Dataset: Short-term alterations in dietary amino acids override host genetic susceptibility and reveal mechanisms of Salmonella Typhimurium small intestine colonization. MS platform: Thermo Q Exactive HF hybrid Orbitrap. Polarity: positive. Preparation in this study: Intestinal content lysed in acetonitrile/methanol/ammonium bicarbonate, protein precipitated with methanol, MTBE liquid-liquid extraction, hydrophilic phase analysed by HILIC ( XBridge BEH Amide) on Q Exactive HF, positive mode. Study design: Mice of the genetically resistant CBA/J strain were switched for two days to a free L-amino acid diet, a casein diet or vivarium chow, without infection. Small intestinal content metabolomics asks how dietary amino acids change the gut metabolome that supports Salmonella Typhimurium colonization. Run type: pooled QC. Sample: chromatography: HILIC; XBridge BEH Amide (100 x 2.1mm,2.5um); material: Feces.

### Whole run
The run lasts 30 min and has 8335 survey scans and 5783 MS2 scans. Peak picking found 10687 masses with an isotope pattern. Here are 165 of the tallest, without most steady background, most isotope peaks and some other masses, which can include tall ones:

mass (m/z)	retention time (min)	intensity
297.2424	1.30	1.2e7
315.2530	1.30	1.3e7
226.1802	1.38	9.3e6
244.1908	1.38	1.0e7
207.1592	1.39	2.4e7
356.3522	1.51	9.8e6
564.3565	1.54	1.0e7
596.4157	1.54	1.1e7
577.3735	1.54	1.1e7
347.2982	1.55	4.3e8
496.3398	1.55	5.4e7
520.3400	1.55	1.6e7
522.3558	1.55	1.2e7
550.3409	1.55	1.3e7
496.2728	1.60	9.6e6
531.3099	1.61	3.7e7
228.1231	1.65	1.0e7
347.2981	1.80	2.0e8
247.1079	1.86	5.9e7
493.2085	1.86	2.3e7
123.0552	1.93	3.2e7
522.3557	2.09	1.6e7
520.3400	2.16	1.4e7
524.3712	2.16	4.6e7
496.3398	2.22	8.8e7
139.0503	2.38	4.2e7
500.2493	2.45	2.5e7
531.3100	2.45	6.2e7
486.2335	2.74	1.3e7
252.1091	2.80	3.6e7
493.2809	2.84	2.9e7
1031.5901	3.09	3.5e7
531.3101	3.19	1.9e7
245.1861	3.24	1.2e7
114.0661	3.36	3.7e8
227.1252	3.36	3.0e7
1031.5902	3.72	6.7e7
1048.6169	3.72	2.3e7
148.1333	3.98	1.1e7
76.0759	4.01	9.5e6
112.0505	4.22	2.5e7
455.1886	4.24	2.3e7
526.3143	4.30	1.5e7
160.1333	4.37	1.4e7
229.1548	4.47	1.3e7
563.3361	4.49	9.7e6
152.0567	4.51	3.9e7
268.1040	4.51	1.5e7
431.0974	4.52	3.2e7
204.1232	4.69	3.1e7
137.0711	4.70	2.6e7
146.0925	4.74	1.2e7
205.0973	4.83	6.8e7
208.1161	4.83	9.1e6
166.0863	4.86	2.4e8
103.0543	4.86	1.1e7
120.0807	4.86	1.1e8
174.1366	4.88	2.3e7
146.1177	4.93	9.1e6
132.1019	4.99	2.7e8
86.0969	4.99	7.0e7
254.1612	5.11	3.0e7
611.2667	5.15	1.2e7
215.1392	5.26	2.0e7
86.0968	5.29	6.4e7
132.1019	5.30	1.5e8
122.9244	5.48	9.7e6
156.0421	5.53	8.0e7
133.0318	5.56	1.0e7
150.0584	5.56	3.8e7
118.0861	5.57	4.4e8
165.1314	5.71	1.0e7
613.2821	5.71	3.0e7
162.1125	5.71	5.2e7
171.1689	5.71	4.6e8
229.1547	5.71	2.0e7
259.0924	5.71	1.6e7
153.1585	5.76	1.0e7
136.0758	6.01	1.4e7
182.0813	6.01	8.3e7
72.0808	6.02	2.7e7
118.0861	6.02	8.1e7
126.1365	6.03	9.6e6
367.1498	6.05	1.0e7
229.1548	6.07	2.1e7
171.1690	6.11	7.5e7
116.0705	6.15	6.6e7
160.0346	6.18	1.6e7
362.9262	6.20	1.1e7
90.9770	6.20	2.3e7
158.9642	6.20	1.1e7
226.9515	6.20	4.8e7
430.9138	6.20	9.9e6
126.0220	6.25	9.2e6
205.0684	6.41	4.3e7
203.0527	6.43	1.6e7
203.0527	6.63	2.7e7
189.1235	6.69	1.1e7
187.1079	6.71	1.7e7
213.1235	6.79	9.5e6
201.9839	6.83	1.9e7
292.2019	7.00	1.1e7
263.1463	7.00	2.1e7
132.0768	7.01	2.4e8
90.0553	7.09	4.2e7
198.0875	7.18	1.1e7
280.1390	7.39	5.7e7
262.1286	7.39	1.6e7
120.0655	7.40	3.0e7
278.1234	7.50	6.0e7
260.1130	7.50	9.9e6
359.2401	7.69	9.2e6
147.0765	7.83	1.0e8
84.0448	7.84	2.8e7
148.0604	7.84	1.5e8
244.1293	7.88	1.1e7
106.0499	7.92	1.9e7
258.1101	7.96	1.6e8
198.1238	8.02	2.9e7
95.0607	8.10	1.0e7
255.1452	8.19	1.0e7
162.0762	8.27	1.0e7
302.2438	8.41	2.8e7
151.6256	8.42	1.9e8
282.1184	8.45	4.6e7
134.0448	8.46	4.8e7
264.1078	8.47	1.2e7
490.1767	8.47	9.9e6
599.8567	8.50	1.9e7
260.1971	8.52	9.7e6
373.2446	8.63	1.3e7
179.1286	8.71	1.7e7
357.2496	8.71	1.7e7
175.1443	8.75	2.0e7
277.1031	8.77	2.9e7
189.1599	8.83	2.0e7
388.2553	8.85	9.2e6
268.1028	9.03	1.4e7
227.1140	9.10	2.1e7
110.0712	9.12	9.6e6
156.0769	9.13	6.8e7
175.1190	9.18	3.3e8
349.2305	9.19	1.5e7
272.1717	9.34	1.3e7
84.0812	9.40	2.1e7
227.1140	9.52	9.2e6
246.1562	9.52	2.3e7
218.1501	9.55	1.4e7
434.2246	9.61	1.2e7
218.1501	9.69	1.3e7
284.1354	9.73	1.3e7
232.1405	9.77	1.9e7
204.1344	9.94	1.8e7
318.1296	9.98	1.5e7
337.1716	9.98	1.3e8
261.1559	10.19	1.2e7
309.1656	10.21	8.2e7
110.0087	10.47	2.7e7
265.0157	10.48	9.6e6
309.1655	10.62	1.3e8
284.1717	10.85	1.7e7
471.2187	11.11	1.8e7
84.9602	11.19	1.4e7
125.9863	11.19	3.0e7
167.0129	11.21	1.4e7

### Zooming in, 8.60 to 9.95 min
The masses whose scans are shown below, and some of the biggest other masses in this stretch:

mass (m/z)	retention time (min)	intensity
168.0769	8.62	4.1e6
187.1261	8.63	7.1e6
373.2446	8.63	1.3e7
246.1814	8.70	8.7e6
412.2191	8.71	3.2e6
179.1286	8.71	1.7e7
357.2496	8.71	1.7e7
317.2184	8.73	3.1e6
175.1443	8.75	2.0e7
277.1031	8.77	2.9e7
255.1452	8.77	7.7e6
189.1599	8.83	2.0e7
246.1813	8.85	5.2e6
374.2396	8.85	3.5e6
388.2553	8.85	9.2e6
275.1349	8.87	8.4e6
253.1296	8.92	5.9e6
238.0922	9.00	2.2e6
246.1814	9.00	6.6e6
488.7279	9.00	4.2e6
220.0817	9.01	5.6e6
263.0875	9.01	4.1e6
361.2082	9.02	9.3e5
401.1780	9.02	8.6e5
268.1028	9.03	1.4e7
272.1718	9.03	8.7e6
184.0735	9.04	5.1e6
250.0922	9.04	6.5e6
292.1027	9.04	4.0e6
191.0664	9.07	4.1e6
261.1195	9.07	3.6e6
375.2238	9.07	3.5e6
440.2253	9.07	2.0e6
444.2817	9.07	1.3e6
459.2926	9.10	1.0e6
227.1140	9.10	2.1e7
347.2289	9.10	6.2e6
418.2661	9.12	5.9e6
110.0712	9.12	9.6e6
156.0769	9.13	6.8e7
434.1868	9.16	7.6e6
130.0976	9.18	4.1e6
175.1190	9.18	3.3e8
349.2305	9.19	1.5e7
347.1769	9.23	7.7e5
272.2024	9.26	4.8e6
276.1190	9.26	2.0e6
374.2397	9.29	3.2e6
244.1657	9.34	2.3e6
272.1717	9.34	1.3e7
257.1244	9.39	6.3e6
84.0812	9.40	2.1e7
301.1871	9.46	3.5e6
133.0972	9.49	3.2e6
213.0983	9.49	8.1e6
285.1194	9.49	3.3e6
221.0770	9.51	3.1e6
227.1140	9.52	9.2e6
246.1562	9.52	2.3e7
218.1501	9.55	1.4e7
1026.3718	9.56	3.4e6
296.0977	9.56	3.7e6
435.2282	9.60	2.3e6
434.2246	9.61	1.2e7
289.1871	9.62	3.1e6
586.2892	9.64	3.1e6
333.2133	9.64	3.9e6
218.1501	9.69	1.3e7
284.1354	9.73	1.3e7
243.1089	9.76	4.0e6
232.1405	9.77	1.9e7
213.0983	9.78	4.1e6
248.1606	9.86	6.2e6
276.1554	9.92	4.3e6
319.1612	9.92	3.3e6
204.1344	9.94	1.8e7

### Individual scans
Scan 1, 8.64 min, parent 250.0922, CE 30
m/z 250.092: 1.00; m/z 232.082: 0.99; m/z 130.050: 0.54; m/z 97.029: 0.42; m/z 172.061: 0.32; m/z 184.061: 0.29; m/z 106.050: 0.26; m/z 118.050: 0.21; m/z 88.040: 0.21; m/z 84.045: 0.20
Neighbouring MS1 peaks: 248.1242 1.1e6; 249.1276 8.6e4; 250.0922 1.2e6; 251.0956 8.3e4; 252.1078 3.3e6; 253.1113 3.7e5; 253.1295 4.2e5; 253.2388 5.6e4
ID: The ion is C9H16NO7+. Estimated probability 1.00.
Chance of each structure for C9H17NO8 [M+H-H2O]+:
6% N-(1-Deoxy-1-fructosyl)serine, O=C(O)C(CO)NCC1(O)OC(CO)C(O)C1O
5% O=C(O)C(CO)NCC(=O)C(O)C(O)C(O)CO
5% O=C(O)C(CO)NCC1(O)OCC(O)C(O)C1O
3% O=CC(NC(CO)C(=O)O)C(O)C(O)C(O)CO (in silico)
81% none of these
Annotated peaks:
84.045 = C4H6NO+
88.040 = C3H6NO2+
97.029 = C5H5O2+
106.050 = C3H8NO3+
118.050 = C4H8NO3+
130.050 = C5H8NO3+
172.061 = C7H10NO4+ loss of C2H6O3
184.061 = C8H10NO4+
232.082 = C9H14NO6+ loss of H2O
250.092 = C9H16NO7+ precursor

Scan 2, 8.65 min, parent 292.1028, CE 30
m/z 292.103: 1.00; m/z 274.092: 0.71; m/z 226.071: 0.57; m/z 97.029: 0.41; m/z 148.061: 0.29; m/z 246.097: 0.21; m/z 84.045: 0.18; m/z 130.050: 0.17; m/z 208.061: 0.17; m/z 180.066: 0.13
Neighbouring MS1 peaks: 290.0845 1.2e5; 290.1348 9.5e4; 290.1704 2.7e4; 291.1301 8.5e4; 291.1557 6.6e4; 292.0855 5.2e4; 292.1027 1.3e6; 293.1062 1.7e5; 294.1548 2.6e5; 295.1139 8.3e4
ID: The ion is C11H18NO8+. Estimated probability 1.00. Class: Carboxylic acids and derivatives.
Annotated peaks:
84.045 = C4H6NO+
97.029 = C5H5O2+
130.050 = C5H8NO3+
148.061 = C5H10NO4+
180.066 = C9H10NO3+
208.061 = C10H10NO4+
226.071 = C10H12NO5+
246.097 = C10H16NO6+ loss of CH2O2
274.092 = C11H16NO7+ loss of H2O
292.103 = C11H18NO8+ precursor

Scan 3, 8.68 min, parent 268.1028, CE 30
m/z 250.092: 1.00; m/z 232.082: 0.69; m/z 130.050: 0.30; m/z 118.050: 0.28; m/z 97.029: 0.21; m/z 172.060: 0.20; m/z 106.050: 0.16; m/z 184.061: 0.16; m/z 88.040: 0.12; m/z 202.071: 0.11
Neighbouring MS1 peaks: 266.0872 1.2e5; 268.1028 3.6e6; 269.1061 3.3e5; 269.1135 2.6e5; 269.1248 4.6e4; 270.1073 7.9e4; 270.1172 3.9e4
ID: Likely formula C9H17NO8 ([M+H]+, ion C9H18NO8+). Estimated probability 1.00.
Chance of each structure for C9H17NO8 [M+H]+:
10% N-(1-Deoxy-1-fructosyl)serine, O=C(O)C(CO)NCC1(O)OC(CO)C(O)C1O
90% none of these
Annotated peaks:
88.040 = C3H6NO2+
97.029 = C5H5O2+
106.050 = C3H8NO3+
118.050 = C4H8NO3+
130.050 = C5H8NO3+
172.060 = C7H10NO4+
184.061 = C8H10NO4+
202.071 = C8H12NO5+
232.082 = C9H14NO6+ loss of 2 H2O
250.092 = C9H16NO7+ loss of H2O

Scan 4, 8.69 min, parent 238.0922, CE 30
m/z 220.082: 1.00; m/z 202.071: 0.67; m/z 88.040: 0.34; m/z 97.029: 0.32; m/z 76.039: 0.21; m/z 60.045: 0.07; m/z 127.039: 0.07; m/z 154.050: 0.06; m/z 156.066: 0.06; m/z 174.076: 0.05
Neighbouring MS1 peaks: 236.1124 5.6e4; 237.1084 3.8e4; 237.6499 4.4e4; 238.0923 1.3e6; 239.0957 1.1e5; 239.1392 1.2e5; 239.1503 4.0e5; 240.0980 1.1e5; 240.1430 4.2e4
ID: Likely formula C8H15NO7 ([M+H]+, ion C8H16NO7+). Estimated probability 0.99. Class: Carboxylic acids and derivatives.
Annotated peaks:
60.045 = C2H6NO+
76.039 = C2H6NO2+
88.040 = C3H6NO2+
97.029 = C5H5O2+
127.039 = C6H7O3+
154.050 = C7H8NO3+
156.066 = C7H10NO3+
174.076 = C7H12NO4+ loss of CH2O2 + H2O
202.071 = C8H12NO5+ loss of 2 H2O
220.082 = C8H14NO6+ loss of H2O

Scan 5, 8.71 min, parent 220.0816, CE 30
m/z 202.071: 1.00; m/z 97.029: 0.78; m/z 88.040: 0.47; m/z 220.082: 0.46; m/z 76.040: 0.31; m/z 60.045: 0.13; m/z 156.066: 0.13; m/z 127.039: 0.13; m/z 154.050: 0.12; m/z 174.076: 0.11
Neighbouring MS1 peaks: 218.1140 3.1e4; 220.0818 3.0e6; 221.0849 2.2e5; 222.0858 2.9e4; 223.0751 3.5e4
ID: Appears at about the same time as scan 4, and the two masses fit one molecule, C8H15NO7, as [M+H]+ there and [M+H-H2O]+ here. So this ion is probably C8H14NO6+.
Annotated peaks:
60.045 = C2H6NO+
76.040 = C2H6NO2+
88.040 = C3H6NO2+
97.029 = C5H5O2+
127.039 = C6H7O3+ loss of C2H7NO3
154.050 = C7H8NO3+
156.066 = C7H10NO3+ loss of CH2O2 + H2O
174.076 = C7H12NO4+ loss of CH2O2
202.071 = C8H12NO5+ loss of H2O
220.082 = C8H14NO6+ precursor

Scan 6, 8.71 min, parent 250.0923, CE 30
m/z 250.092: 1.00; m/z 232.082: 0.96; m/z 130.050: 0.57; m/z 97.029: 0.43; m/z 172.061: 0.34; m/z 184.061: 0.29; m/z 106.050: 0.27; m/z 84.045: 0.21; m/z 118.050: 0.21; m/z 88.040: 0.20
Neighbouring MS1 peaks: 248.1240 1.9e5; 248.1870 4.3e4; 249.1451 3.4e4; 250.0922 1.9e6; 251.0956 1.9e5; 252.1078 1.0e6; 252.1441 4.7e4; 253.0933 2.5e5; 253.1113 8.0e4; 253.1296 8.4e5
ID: Comes out with scan 3, and the two masses fit one molecule, C9H17NO8, as [M+H]+ there and [M+H-H2O]+ here. The ion is then C9H16NO7+.
Chance of each structure for C9H17NO8 [M+H-H2O]+:
6% N-(1-Deoxy-1-fructosyl)serine, O=C(O)C(CO)NCC1(O)OC(CO)C(O)C1O
5% O=C(O)C(CO)NCC(=O)C(O)C(O)C(O)CO
5% O=C(O)C(CO)NCC1(O)OCC(O)C(O)C1O
3% O=CC(NC(CO)C(=O)O)C(O)C(O)C(O)CO (in silico)
81% none of these
Annotated peaks:
84.045 = C4H6NO+
88.040 = C3H6NO2+
97.029 = C5H5O2+
106.050 = C3H8NO3+
118.050 = C4H8NO3+
130.050 = C5H8NO3+
172.061 = C7H10NO4+ loss of C2H6O3
184.061 = C8H10NO4+
232.082 = C9H14NO6+ loss of H2O
250.092 = C9H16NO7+ precursor

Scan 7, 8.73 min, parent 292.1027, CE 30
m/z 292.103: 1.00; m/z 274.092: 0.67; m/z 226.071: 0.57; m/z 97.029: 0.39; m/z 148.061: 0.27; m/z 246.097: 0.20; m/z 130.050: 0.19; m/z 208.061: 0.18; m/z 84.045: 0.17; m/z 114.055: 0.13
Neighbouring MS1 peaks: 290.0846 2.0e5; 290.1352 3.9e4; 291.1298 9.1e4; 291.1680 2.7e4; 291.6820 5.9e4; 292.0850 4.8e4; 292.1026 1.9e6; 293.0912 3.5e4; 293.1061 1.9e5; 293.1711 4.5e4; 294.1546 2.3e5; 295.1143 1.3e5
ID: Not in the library, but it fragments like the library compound (O=CC(NC(CCC(=O)O)C(=O)O)C(O)C(O)C(O)CO) offset by -18.0106 = -H2O. (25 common, 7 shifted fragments) Ion formula C11H18NO8+. The scaffold is a hypothesis.
Annotated peaks:
84.045 = C4H6NO+
97.029 = C5H5O2+
114.055 = C5H8NO2+
130.050 = C5H8NO3+
148.061 = C5H10NO4+
208.061 = C10H10NO4+
226.071 = C10H12NO5+
246.097 = C10H16NO6+ loss of CH2O2
274.092 = C11H16NO7+ loss of H2O
292.103 = C11H18NO8+ precursor

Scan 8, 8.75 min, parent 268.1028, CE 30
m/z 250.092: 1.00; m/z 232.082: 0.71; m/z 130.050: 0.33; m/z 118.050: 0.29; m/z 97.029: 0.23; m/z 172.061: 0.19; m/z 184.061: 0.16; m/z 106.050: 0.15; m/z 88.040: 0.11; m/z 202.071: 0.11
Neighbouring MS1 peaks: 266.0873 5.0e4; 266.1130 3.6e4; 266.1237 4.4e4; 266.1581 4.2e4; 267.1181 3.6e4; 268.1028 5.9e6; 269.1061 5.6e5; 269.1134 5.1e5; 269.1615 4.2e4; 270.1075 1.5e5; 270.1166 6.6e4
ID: Likely formula C9H17NO8 ([M+H]+, ion C9H18NO8+). Estimated probability 1.00.
Chance of each structure for C9H17NO8 [M+H]+:
10% N-(1-Deoxy-1-fructosyl)serine, O=C(O)C(CO)NCC1(O)OC(CO)C(O)C1O
90% none of these
Annotated peaks:
88.040 = C3H6NO2+
97.029 = C5H5O2+
106.050 = C3H8NO3+
118.050 = C4H8NO3+
130.050 = C5H8NO3+
172.061 = C7H10NO4+
184.061 = C8H10NO4+
202.071 = C8H12NO5+
232.082 = C9H14NO6+ loss of 2 H2O
250.092 = C9H16NO7+ loss of H2O

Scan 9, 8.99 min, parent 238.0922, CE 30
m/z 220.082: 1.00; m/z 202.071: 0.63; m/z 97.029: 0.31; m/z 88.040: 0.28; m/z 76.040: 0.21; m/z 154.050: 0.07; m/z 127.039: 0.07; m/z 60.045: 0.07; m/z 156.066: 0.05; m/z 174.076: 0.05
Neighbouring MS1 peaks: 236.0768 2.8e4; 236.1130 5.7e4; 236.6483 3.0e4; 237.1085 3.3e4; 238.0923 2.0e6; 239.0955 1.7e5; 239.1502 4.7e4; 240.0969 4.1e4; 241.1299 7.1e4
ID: Likely formula C8H15NO7 ([M+H]+, ion C8H16NO7+). Estimated probability 0.99. Class: Carboxylic acids and derivatives.
Annotated peaks:
60.045 = C2H6NO+
76.040 = C2H6NO2+
88.040 = C3H6NO2+
97.029 = C5H5O2+
127.039 = C6H7O3+
154.050 = C7H8NO3+
156.066 = C7H10NO3+
174.076 = C7H12NO4+ loss of CH2O2 + H2O
202.071 = C8H12NO5+ loss of 2 H2O
220.082 = C8H14NO6+ loss of H2O

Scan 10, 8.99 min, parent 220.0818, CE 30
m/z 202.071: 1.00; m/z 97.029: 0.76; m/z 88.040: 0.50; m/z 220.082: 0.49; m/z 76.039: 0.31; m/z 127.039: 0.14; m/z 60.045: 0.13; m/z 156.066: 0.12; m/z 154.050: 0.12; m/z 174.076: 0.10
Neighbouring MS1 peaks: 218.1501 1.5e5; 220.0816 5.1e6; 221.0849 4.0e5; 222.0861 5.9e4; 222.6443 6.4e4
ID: This mass peaks at the same time as that of scan 4, and together they fit one molecule, C8H15NO7, as [M+H]+ there and [M+H-H2O]+ here. That would make the ion C8H14NO6+.
Annotated peaks:
60.045 = C2H6NO+
76.039 = C2H6NO2+
88.040 = C3H6NO2+
97.029 = C5H5O2+
127.039 = C6H7O3+ loss of C2H7NO3
154.050 = C7H8NO3+
156.066 = C7H10NO3+ loss of CH2O2 + H2O
174.076 = C7H12NO4+ loss of CH2O2
202.071 = C8H12NO5+ loss of H2O
220.082 = C8H14NO6+ precursor

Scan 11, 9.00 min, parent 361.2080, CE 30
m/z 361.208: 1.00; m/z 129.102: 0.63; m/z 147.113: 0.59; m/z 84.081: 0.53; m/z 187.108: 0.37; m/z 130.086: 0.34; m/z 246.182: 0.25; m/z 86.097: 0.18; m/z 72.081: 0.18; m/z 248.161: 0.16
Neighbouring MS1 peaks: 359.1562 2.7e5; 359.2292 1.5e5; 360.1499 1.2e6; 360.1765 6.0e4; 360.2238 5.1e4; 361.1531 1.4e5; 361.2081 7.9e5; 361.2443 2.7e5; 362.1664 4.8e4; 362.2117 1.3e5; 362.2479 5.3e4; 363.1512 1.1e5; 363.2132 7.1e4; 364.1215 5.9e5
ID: Likely formula C15H28N4O6 ([M+H]+, ion C15H29N4O6+). Estimated probability 1.00. Class: Polypeptides.
Chance of each structure for C15H28N4O6 [M+H]+:
48% aspartylvalyllysine, CC(C)C(NC(=O)C(N)CC(=O)O)C(=O)NC(CCCCN)C(=O)O
52% none of these
Annotated peaks:
72.081 = C4H10N+
84.081 = C5H10N+
86.097 = C5H12N+
129.102 = C6H13N2O+
130.086 = C6H12NO2+
147.113 = C6H15N2O2+
187.108 = C8H15N2O3+
246.182 = C11H24N3O3+
248.161 = C10H22N3O4+
361.208 = C15H29N4O6+ precursor

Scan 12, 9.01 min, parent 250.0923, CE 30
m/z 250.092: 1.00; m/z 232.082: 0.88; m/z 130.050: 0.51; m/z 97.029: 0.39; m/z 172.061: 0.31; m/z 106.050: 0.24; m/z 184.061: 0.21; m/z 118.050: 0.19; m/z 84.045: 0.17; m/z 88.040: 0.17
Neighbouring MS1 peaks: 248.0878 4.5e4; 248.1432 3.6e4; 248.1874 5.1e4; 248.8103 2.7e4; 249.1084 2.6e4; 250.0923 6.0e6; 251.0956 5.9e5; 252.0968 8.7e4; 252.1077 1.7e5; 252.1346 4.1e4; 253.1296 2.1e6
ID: This mass peaks at the same time as that of scan 3, and together they fit one molecule, C9H17NO8, as [M+H]+ there and [M+H-H2O]+ here. The ion is then C9H16NO7+.
Chance of each structure for C9H17NO8 [M+H-H2O]+:
6% N-(1-Deoxy-1-fructosyl)serine, O=C(O)C(CO)NCC1(O)OC(CO)C(O)C1O
5% O=C(O)C(CO)NCC(=O)C(O)C(O)C(O)CO
5% O=C(O)C(CO)NCC1(O)OCC(O)C(O)C1O
3% O=CC(NC(CO)C(=O)O)C(O)C(O)C(O)CO (in silico)
81% none of these
Annotated peaks:
84.045 = C4H6NO+
88.040 = C3H6NO2+
97.029 = C5H5O2+
106.050 = C3H8NO3+
118.050 = C4H8NO3+
130.050 = C5H8NO3+
172.061 = C7H10NO4+ loss of C2H6O3
184.061 = C8H10NO4+
232.082 = C9H14NO6+ loss of H2O
250.092 = C9H16NO7+ precursor

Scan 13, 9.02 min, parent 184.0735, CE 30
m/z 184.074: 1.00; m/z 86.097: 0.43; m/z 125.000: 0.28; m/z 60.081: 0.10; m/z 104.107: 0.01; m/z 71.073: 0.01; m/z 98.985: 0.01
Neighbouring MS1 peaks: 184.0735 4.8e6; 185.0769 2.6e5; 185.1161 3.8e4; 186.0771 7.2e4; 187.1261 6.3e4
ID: The ion is C5H15NO4P+. Estimated probability 1.00.
Annotated peaks:
60.081 = C3H10N+
86.097 = C5H12N+ loss of H3PO4
125.000 = C2H6O4P+ loss of C3H9N
184.074 = C5H15NO4P+ precursor

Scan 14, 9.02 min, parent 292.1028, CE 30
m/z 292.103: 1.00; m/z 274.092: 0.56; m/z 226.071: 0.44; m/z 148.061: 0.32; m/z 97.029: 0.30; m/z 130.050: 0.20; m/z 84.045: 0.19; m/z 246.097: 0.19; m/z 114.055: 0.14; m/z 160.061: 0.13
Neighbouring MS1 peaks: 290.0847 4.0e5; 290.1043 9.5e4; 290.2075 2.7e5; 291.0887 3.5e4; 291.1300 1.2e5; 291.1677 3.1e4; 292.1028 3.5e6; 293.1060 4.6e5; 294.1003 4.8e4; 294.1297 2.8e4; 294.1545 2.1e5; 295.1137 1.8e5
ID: The ion is C11H18NO8+. Estimated probability 1.00. Class: Carboxylic acids and derivatives.
Annotated peaks:
84.045 = C4H6NO+
97.029 = C5H5O2+
114.055 = C5H8NO2+
130.050 = C5H8NO3+
148.061 = C5H10NO4+
160.061 = C6H10NO4+
226.071 = C10H12NO5+
246.097 = C10H16NO6+ loss of CH2O2
274.092 = C11H16NO7+ loss of H2O
292.103 = C11H18NO8+ precursor

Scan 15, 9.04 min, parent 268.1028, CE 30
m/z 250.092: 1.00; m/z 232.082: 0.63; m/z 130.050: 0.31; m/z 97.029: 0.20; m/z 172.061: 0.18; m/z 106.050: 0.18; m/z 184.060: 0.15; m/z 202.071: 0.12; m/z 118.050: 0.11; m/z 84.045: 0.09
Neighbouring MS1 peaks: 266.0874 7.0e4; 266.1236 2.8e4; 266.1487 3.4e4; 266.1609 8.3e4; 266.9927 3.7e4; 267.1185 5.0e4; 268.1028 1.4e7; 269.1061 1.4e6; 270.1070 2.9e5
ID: Likely formula C9H17NO8 ([M+H]+, ion C9H18NO8+). Estimated probability 1.00.
Chance of each structure for C9H17NO8 [M+H]+:
10% N-(1-Deoxy-1-fructosyl)serine, O=C(O)C(CO)NCC1(O)OC(CO)C(O)C1O
90% none of these
Annotated peaks:
84.045 = C4H6NO+
97.029 = C5H5O2+
106.050 = C3H8NO3+
118.050 = C4H8NO3+
130.050 = C5H8NO3+
172.061 = C7H10NO4+
184.060 = C8H10NO4+
202.071 = C8H12NO5+
232.082 = C9H14NO6+ loss of 2 H2O
250.092 = C9H16NO7+ loss of H2O

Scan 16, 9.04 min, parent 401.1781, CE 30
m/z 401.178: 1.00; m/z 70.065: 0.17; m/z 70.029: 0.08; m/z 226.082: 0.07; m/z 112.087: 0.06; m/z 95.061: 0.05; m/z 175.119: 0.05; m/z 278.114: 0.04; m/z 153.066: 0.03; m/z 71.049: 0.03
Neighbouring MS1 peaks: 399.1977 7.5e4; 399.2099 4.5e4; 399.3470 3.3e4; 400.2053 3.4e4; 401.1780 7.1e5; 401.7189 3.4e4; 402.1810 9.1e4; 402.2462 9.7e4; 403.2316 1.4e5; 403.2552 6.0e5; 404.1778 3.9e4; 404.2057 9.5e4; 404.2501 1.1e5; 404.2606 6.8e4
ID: Likely formula C15H24N6O7 ([M+H]+, ion C15H25N6O7+). Estimated probability 0.70.
Chance of each structure for C15H24N6O7 [M+H]+:
16% NC(N)=NCCCC(NC(=O)C(CC(=O)O)NC(=O)C1CCC(=O)N1)C(=O)O
84% none of these
Annotated peaks:
70.029 = C3H4NO+
70.065 = C4H8N+
71.049 = C4H7O+
95.061 = C5H7N2+
112.087 = C5H10N3+
153.066 = C7H9N2O2+
175.119 = C6H15N4O2+
226.082 = C9H12N3O4+
278.114 = C13H16N3O4+
401.178 = C15H25N6O7+ precursor

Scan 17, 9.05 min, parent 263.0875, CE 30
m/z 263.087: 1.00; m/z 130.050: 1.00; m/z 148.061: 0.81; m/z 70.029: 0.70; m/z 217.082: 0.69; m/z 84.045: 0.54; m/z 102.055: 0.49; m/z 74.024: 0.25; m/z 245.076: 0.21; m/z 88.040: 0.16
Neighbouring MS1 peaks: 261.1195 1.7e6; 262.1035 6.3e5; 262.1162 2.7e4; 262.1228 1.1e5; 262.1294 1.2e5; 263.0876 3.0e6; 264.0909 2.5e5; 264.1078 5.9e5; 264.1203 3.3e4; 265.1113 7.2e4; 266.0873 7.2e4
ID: Likely formula C9H14N2O7 ([M+H]+, ion C9H15N2O7+). Estimated probability 1.00.
Chance of each structure for C9H14N2O7 [M+H]+:
28% beta-Asp-Glu, NC(CC(=O)NC(CCC(=O)O)C(=O)O)C(=O)O
4% Asp-Glu, NC(CC(=O)O)C(=O)NC(CCC(=O)O)C(=O)O
68% none of these
Annotated peaks:
70.029 = C3H4NO+
74.024 = C2H4NO2+
84.045 = C4H6NO+
88.040 = C3H6NO2+
102.055 = C4H8NO2+
130.050 = C5H8NO3+
148.061 = C5H10NO4+
217.082 = C8H13N2O5+ loss of CH2O2
245.076 = C9H13N2O6+ loss of H2O
263.087 = C9H15N2O7+ precursor

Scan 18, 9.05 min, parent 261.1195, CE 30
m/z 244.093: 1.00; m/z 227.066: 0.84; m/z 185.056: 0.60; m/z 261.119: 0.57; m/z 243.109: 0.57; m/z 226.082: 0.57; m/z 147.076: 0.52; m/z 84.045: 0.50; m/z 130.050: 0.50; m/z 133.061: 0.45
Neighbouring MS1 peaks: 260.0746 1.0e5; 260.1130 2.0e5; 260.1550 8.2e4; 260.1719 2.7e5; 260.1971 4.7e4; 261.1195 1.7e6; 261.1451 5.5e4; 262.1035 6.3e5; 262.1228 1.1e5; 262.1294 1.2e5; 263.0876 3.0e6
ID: Likely formula C9H16N4O5 ([M+H]+, ion C9H17N4O5+). Estimated probability 1.00. Class: Carboxylic acids and derivatives.
Chance of each structure for C9H16N4O5 [M+H]+:
12% Asn-Gln, NC(=O)CCC(NC(=O)C(N)CC(N)=O)C(=O)O
6% Glutaminyl-asparagine, NC(=O)CCC(N)C(=O)NC(CC(N)=O)C(=O)O
82% none of these
Annotated peaks:
84.045 = C4H6NO+
130.050 = C5H8NO3+
133.061 = C4H9N2O3+
147.076 = C5H11N2O3+
185.056 = C7H9N2O4+ loss of C2H8N2O
226.082 = C9H12N3O4+ loss of H2O + NH3
243.109 = C9H15N4O4+ loss of H2O
244.093 = C9H14N3O5+ loss of NH3
261.119 = C9H17N4O5+ precursor

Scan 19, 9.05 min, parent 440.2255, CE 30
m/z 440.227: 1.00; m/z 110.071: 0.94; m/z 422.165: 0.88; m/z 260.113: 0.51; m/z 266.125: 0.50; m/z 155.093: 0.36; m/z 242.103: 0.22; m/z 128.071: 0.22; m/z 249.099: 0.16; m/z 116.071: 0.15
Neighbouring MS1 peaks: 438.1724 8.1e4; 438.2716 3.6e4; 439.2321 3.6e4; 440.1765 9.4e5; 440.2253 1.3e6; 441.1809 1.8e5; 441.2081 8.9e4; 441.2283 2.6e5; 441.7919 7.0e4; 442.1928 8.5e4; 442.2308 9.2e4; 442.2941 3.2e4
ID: Likely formula C18H29N7O6 ([M+H]+, ion C18H30N7O6+). Estimated probability 1.00. Class: Polypeptides.
Chance of each structure for C18H29N7O6 [M+H]+:
22% CC(C)C(NC(=O)CNC(=O)C(CCC(N)=O)NC(=O)C(N)Cc1cnc[nH]1)C(=O)O (in silico)
78% none of these
Annotated peaks:
110.071 = C5H8N3+
116.071 = C5H10NO2+
128.071 = C6H10NO2+
155.093 = C6H11N4O+
242.103 = C11H16NO5+
249.099 = C11H13N4O3+
260.113 = C11H18NO6+
266.125 = C11H16N5O3+
440.227 = C18H30N7O6+ precursor

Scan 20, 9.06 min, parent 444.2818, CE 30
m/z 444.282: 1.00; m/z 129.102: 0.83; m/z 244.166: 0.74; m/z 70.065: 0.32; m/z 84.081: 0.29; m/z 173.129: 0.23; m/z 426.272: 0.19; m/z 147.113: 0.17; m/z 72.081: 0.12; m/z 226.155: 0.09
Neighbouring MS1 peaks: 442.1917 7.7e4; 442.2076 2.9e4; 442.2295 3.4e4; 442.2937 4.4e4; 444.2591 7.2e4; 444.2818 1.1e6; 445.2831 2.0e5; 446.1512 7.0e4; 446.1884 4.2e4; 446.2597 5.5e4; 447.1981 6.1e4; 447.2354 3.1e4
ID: Likely formula C20H37N5O6 ([M+H]+, ion C20H38N5O6+). Estimated probability 0.98.
Chance of each structure for C20H37N5O6 [M+H]+:
11% CC(C)C(NC(=O)C(N)C(C)O)C(=O)NC(CCCCN)C(=O)N1CCCC1C(=O)O (in silico)
3% CC(C)CC(NC(=O)C(N)CO)C(=O)NC(CCCCN)C(=O)N1CCCC1C(=O)O (in silico)
86% none of these
Annotated peaks:
70.065 = C4H8N+
72.081 = C4H10N+
84.081 = C5H10N+
129.102 = C6H13N2O+
147.113 = C6H15N2O2+
173.129 = C8H17N2O2+
226.155 = C11H20N3O2+
244.166 = C11H22N3O3+
426.272 = C20H36N5O5+ loss of H2O
444.282 = C20H38N5O6+ precursor

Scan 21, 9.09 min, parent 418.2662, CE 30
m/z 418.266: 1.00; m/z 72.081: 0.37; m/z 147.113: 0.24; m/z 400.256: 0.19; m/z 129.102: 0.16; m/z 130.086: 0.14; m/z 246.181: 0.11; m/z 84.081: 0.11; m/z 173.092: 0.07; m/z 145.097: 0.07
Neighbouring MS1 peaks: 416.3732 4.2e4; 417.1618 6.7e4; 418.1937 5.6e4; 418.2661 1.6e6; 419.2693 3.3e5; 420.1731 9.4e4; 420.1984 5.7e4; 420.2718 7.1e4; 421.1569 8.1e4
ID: Likely formula C18H35N5O6 ([M+H]+, ion C18H36N5O6+). Estimated probability 0.99. Class: Polypeptides.
Chance of each structure for C18H35N5O6 [M+H]+:
19% CC(N)C(=O)NC(C(=O)NC(C(=O)NC(CCCCN)C(=O)O)C(C)C)C(C)O (in silico)
81% none of these
Annotated peaks:
72.081 = C4H10N+
84.081 = C5H10N+
129.102 = C6H13N2O+
130.086 = C6H12NO2+
145.097 = C6H13N2O2+
147.113 = C6H15N2O2+
173.092 = C7H13N2O3+
246.181 = C11H24N3O3+
400.256 = C18H34N5O5+ loss of H2O
418.266 = C18H36N5O6+ precursor

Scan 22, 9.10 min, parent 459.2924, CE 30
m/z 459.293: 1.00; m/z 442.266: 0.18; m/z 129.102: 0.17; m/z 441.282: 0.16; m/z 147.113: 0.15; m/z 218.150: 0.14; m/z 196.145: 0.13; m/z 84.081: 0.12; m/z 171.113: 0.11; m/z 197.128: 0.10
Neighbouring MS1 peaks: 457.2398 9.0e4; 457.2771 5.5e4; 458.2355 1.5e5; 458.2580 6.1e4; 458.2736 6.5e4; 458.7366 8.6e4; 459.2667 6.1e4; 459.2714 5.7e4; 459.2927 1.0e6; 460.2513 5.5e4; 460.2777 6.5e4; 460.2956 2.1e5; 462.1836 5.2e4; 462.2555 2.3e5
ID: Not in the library, but it fragments like glutaminylleucyllysine (CC(C)CC(NC(=O)C(N)CCC(N)=O)C(=O)NC(CCCCN)C(=O)O) offset by +71.0371 = +C3H5NO. 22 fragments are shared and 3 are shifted. That gives C20H38N6O6 ([M+H]+). Treat the relationship as a lead only.
Annotated peaks:
84.081 = C5H10N+
129.102 = C6H13N2O+
147.113 = C6H15N2O2+
196.145 = C10H18N3O+
197.128 = C10H17N2O2+
218.150 = C9H20N3O3+
441.282 = C20H37N6O5+ loss of H2O
442.266 = C20H36N5O6+ loss of NH3
459.293 = C20H39N6O6+ precursor

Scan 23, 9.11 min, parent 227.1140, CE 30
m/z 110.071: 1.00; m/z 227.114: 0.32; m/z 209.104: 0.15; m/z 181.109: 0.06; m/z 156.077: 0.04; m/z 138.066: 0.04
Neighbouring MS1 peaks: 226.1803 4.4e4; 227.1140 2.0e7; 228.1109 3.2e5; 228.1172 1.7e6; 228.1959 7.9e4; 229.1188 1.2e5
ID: Likely formula C9H14N4O3 ([M+H]+, ion C9H15N4O3+). Estimated probability 0.97. Class: Carboxylic acids and derivatives.
Chance of each structure for C9H14N4O3 [M+H]+:
26% Alanylhistidine, CC(N)C(=O)NC(Cc1cnc[nH]1)C(=O)O
4% CC(NC(=O)C(N)Cc1cnc[nH]1)C(=O)O
3% Carnosine, NCCC(=O)NC(Cc1cnc[nH]1)C(=O)O
67% none of these
Annotated peaks:
110.071 = C5H8N3+
181.109 = C8H13N4O+ loss of CH2O2
209.104 = C9H13N4O2+ loss of H2O
227.114 = C9H15N4O3+ precursor

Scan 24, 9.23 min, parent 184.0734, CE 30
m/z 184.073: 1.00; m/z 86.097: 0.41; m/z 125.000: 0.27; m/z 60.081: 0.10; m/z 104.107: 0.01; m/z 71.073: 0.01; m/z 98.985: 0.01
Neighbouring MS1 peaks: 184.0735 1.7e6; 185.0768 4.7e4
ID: The ion is C5H15NO4P+. Estimated probability 1.00.
Annotated peaks:
60.081 = C3H10N+
86.097 = C5H12N+ loss of H3PO4
125.000 = C2H6O4P+ loss of C3H9N
184.073 = C5H15NO4P+ precursor

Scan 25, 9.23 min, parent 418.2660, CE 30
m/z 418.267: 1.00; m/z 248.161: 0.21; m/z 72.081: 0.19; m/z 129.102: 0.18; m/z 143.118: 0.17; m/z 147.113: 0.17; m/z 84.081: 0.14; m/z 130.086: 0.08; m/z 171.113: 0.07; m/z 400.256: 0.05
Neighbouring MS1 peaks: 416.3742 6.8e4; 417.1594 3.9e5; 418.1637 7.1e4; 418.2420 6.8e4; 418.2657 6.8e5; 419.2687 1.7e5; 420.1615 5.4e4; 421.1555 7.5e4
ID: Likely formula C18H35N5O6 ([M+H]+, ion C18H36N5O6+). Estimated probability 0.97. Class: Polypeptides.
Chance of each structure for C18H35N5O6 [M+H]+:
12% CC(N)C(=O)NC(C(=O)NC(C(=O)NC(CCCCN)C(=O)O)C(C)O)C(C)C (in silico)
88% none of these
Annotated peaks:
72.081 = C4H10N+
84.081 = C5H10N+
129.102 = C6H13N2O+
130.086 = C6H12NO2+
143.118 = C7H15N2O+
147.113 = C6H15N2O2+
171.113 = C8H15N2O2+
248.161 = C10H22N3O4+
400.256 = C18H34N5O5+ loss of H2O
418.267 = C18H36N5O6+ precursor

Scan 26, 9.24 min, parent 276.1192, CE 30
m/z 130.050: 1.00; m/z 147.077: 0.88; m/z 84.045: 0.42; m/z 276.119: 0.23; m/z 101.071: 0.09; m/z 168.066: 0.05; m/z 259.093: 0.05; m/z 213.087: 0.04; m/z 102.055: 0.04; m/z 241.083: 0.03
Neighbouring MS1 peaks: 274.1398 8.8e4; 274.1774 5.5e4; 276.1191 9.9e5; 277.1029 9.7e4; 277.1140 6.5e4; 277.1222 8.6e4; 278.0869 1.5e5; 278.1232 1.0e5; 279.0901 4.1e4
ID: gamma-Glutamylglutamine, C10H17N3O6, [M+H]+, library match (level 2). SMILES N=C(O)CCC(N=C(O)CCC(N)C(=O)O)C(=O)O Alternative with the same formula: Glu-Gln (NC(=O)CCC(NC(=O)C(N)CCC(=O)O)C(=O)O). (Carboxylic acids and derivatives).
Annotated peaks:
84.045 = C4H6NO+
101.071 = C4H9N2O+
102.055 = C4H8NO2+
130.050 = C5H8NO3+
147.077 = C5H11N2O3+
168.066 = C8H10NO3+
213.087 = C9H13N2O4+ loss of CH5NO2
241.083 = C10H13N2O5+ loss of H2O + NH3
259.093 = C10H15N2O6+ loss of NH3
276.119 = C10H18N3O6+ precursor

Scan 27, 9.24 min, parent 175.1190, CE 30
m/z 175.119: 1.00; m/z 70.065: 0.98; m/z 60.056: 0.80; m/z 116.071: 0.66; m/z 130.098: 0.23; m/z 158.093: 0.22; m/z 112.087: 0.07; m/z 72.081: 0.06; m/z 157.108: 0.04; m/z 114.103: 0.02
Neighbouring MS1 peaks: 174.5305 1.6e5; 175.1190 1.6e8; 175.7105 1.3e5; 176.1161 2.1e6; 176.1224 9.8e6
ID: Neutral formula C6H14N4O2 ([M+H]+); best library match Arginine, SMILES N=C(N)NCCCC(N)C(=O)O. Compound class: Organic acids and derivatives > Carboxylic acids and derivatives.
Annotated peaks:
70.065 = C4H8N+
72.081 = C4H10N+
112.087 = C5H10N3+ loss of CH5NO2
114.103 = C5H12N3+ loss of CH3NO2
116.071 = C5H10NO2+ (piece *CCCC(N)C(=O)O)
130.098 = C5H12N3O+ loss of CH3NO
157.108 = C6H13N4O+ loss of H2O
158.093 = C6H12N3O2+ loss of NH3
175.119 = C6H15N4O2+ precursor

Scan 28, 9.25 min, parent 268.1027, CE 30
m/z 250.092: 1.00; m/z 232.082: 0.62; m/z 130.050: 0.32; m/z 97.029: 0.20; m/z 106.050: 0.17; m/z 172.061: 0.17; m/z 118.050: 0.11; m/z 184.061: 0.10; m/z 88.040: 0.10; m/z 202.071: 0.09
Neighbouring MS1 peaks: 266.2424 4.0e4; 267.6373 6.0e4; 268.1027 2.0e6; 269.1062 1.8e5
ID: Likely formula C9H17NO8 ([M+H]+, ion C9H18NO8+). Estimated probability 1.00.
Chance of each structure for C9H17NO8 [M+H]+:
10% N-(1-Deoxy-1-fructosyl)serine, O=C(O)C(CO)NCC1(O)OC(CO)C(O)C1O
90% none of these
Annotated peaks:
88.040 = C3H6NO2+
97.029 = C5H5O2+
106.050 = C3H8NO3+
118.050 = C4H8NO3+
130.050 = C5H8NO3+
172.061 = C7H10NO4+
184.061 = C8H10NO4+
202.071 = C8H12NO5+
232.082 = C9H14NO6+ loss of 2 H2O
250.092 = C9H16NO7+ loss of H2O

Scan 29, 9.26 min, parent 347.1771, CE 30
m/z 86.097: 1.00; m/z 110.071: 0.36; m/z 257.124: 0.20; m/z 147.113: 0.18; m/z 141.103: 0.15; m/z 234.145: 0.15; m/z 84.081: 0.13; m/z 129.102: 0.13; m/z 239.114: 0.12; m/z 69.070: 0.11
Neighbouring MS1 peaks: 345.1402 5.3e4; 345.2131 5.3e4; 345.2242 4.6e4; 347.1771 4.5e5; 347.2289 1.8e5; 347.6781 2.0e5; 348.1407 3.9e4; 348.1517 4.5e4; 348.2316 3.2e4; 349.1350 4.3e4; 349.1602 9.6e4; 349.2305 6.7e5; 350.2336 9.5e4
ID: Small ions: 147.113 C6H15N2O2+, 141.103 C7H13N2O+, 129.102 C6H13N2O+, 110.071 C5H8N3+, 86.097 C5H12N+, 69.070 C5H9+. Often a marker: 110.071 (histidine immonium), 86.097 (leucine or isoleucine immonium); isomers are possible. No formula scored well. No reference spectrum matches.

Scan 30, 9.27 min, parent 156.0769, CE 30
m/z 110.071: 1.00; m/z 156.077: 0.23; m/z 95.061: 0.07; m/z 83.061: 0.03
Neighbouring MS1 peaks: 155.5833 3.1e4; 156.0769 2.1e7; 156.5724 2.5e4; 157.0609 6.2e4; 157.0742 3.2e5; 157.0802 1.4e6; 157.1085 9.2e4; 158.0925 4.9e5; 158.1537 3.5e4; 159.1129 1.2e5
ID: histidine, NC(Cc1c[nH]cn1)C(=O)O; C6H9N3O2, [M+H]+. No standard was run. Estimated probability 0.91. Class: Carboxylic acids and derivatives.
Chance of each structure for C6H9N3O2 [M+H]+:
91% histidine, NC(Cc1c[nH]cn1)C(=O)O
9% none of these
Annotated peaks:
95.061 = C5H7N2+ loss of CH3NO2
110.071 = C5H8N3+ histidine immonium
156.077 = C6H10N3O2+ precursor

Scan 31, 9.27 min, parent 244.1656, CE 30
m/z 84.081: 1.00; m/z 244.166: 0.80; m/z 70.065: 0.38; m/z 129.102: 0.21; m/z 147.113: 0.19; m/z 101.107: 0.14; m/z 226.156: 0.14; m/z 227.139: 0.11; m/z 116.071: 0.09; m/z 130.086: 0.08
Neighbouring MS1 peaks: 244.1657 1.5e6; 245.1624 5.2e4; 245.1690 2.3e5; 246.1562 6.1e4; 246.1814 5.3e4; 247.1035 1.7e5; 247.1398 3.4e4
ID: Formula C11H21N3O3, ion [M+H]+. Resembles Lysylproline (NCCCCC(N)C(=O)N1CCCC1C(=O)O) but not peak for peak; possibly an isomer. Belongs to Organic acids and derivatives > Carboxylic acids and derivatives.
Annotated peaks:
70.065 = C4H8N+
84.081 = C5H10N+
101.107 = C5H13N2+
116.071 = C5H10NO2+
129.102 = C6H13N2O+
130.086 = C6H12NO2+
147.113 = C6H15N2O2+ loss of C5H7NO
226.156 = C11H20N3O2+ loss of H2O
227.139 = C11H19N2O3+ loss of NH3
244.166 = C11H22N3O3+ precursor

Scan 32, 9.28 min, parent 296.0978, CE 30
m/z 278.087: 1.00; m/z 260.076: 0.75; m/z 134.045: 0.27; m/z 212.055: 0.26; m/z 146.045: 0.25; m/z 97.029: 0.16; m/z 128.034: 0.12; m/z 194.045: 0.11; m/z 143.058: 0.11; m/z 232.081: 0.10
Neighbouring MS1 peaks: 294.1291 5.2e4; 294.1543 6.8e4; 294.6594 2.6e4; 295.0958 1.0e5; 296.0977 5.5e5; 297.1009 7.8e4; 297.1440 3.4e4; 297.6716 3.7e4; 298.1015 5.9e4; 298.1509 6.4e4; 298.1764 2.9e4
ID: Likely formula C10H17NO9 ([M+H]+, ion C10H18NO9+). Estimated probability 0.98. Class: Carboxylic acids and derivatives.
Chance of each structure for C10H17NO9 [M+H]+:
27% O=C(O)CC(NCC(=O)C(O)C(O)C(O)CO)C(=O)O
6% O=C(O)CC(NCC1(O)OC(CO)C(O)C1O)C(=O)O
67% none of these
Annotated peaks:
97.029 = C5H5O2+
128.034 = C5H6NO3+
134.045 = C4H8NO4+
146.045 = C5H8NO4+
194.045 = C9H8NO4+
212.055 = C9H10NO5+
232.081 = C9H14NO6+ loss of CH2O2 + H2O
260.076 = C10H14NO7+ loss of 2 H2O
278.087 = C10H16NO8+ loss of H2O

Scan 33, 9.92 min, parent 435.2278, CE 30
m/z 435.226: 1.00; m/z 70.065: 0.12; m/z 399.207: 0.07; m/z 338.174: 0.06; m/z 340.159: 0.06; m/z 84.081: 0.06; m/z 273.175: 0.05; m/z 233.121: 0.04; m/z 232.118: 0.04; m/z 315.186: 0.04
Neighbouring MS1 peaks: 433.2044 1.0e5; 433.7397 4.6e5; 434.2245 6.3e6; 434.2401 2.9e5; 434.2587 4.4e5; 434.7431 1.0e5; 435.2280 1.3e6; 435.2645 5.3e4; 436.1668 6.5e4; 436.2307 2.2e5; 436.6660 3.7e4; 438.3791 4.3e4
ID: The ion is C17H32N5O8+. What was isolated is the M+1 isotope of that ion.

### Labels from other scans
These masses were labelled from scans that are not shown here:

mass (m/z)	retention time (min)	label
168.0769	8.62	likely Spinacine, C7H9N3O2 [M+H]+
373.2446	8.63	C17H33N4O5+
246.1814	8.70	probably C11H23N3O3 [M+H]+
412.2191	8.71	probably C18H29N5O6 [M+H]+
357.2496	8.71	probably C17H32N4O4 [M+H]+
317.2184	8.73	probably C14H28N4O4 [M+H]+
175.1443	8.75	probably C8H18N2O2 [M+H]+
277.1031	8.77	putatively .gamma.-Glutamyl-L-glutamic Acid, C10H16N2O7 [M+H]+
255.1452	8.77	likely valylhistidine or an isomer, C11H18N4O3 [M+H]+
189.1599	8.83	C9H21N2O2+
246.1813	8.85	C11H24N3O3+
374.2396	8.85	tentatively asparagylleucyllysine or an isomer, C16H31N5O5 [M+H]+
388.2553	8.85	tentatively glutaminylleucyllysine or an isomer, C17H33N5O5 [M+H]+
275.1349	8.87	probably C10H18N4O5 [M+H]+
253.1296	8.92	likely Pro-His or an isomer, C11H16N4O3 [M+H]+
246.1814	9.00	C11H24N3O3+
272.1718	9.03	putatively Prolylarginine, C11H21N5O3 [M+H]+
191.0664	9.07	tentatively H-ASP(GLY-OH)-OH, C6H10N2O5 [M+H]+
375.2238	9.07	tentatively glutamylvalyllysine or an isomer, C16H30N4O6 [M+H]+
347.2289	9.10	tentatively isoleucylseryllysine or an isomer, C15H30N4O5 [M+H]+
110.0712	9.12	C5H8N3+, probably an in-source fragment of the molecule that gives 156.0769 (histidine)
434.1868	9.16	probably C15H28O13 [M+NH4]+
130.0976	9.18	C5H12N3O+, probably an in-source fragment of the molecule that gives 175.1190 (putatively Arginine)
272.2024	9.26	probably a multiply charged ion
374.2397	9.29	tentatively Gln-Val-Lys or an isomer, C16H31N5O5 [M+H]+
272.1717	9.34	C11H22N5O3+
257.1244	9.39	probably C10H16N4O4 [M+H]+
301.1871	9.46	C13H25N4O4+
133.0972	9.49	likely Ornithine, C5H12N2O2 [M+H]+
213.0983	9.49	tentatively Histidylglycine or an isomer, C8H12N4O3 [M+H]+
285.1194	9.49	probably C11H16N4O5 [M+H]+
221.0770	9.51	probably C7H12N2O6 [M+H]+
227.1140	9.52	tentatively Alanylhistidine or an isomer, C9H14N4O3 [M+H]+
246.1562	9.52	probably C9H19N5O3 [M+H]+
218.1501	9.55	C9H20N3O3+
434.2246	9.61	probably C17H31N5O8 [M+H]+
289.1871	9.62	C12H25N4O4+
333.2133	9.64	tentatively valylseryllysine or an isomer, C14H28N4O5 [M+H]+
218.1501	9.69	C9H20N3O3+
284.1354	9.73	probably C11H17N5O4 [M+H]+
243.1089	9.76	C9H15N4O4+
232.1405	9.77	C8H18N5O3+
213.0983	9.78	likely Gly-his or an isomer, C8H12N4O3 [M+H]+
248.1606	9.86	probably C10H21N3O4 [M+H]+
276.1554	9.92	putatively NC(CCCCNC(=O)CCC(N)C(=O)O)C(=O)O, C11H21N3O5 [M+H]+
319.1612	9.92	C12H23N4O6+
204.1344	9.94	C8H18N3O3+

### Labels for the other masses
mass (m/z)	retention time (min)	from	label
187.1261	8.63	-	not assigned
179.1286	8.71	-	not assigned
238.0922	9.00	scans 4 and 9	probably C8H15NO7 [M+H]+
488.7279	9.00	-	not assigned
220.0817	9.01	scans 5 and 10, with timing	probably [M+H-H2O]+ of the molecule that gives 238.0922 (C8H15NO7)
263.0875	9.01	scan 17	probably C9H14N2O7 [M+H]+
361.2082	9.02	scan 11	probably C15H28N4O6 [M+H]+
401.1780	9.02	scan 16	probably C15H24N6O7 [M+H]+
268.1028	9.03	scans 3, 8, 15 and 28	probably C9H17NO8 [M+H]+
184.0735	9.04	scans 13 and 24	C5H15NO4P+
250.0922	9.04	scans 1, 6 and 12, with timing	probably [M+H-H2O]+ of the molecule that gives 268.1028 (C9H17NO8)
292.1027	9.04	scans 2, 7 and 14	C11H18NO8+
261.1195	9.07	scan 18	probably C9H16N4O5 [M+H]+
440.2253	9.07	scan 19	probably C18H29N7O6 [M+H]+
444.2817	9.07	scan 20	probably C20H37N5O6 [M+H]+
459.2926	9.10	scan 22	probably C20H38N6O6 [M+H]+
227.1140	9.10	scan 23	probably C9H14N4O3 [M+H]+
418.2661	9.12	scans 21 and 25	probably C18H35N5O6 [M+H]+
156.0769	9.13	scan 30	histidine, C6H9N3O2 [M+H]+
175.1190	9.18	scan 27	putatively Arginine, C6H14N4O2 [M+H]+
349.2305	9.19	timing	probably [2M+H]+ of the molecule that gives 175.1190 (putatively Arginine)
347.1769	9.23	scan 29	not assigned
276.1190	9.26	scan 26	putatively gamma-Glutamylglutamine or an isomer, C10H17N3O6 [M+H]+
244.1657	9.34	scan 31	tentatively Lysylproline or an isomer, C11H21N3O3 [M+H]+
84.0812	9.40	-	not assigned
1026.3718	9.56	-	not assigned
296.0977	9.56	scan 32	probably C10H17NO9 [M+H]+
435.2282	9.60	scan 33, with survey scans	probably an isotope peak of 434.2246
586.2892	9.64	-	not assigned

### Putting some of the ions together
- At 9.00 min, 2 masses probably come from one molecule, C8H15NO7: 238.0922 [M+H]+ and 220.0817 [M+H-H2O]+.
- At 9.03 min, 2 masses probably come from one molecule, C9H17NO8: 268.1028 [M+H]+ and 250.0922 [M+H-H2O]+.
- At 9.13 min, 2 masses probably come from one molecule, histidine (C6H9N3O2): 156.0769 [M+H]+ and 110.0712 fragment.
- At 9.18 min, 3 masses probably come from one molecule, putatively Arginine (C6H14N4O2): 175.1190 [M+H]+, 349.2305 [2M+H]+ and 130.0976 fragment.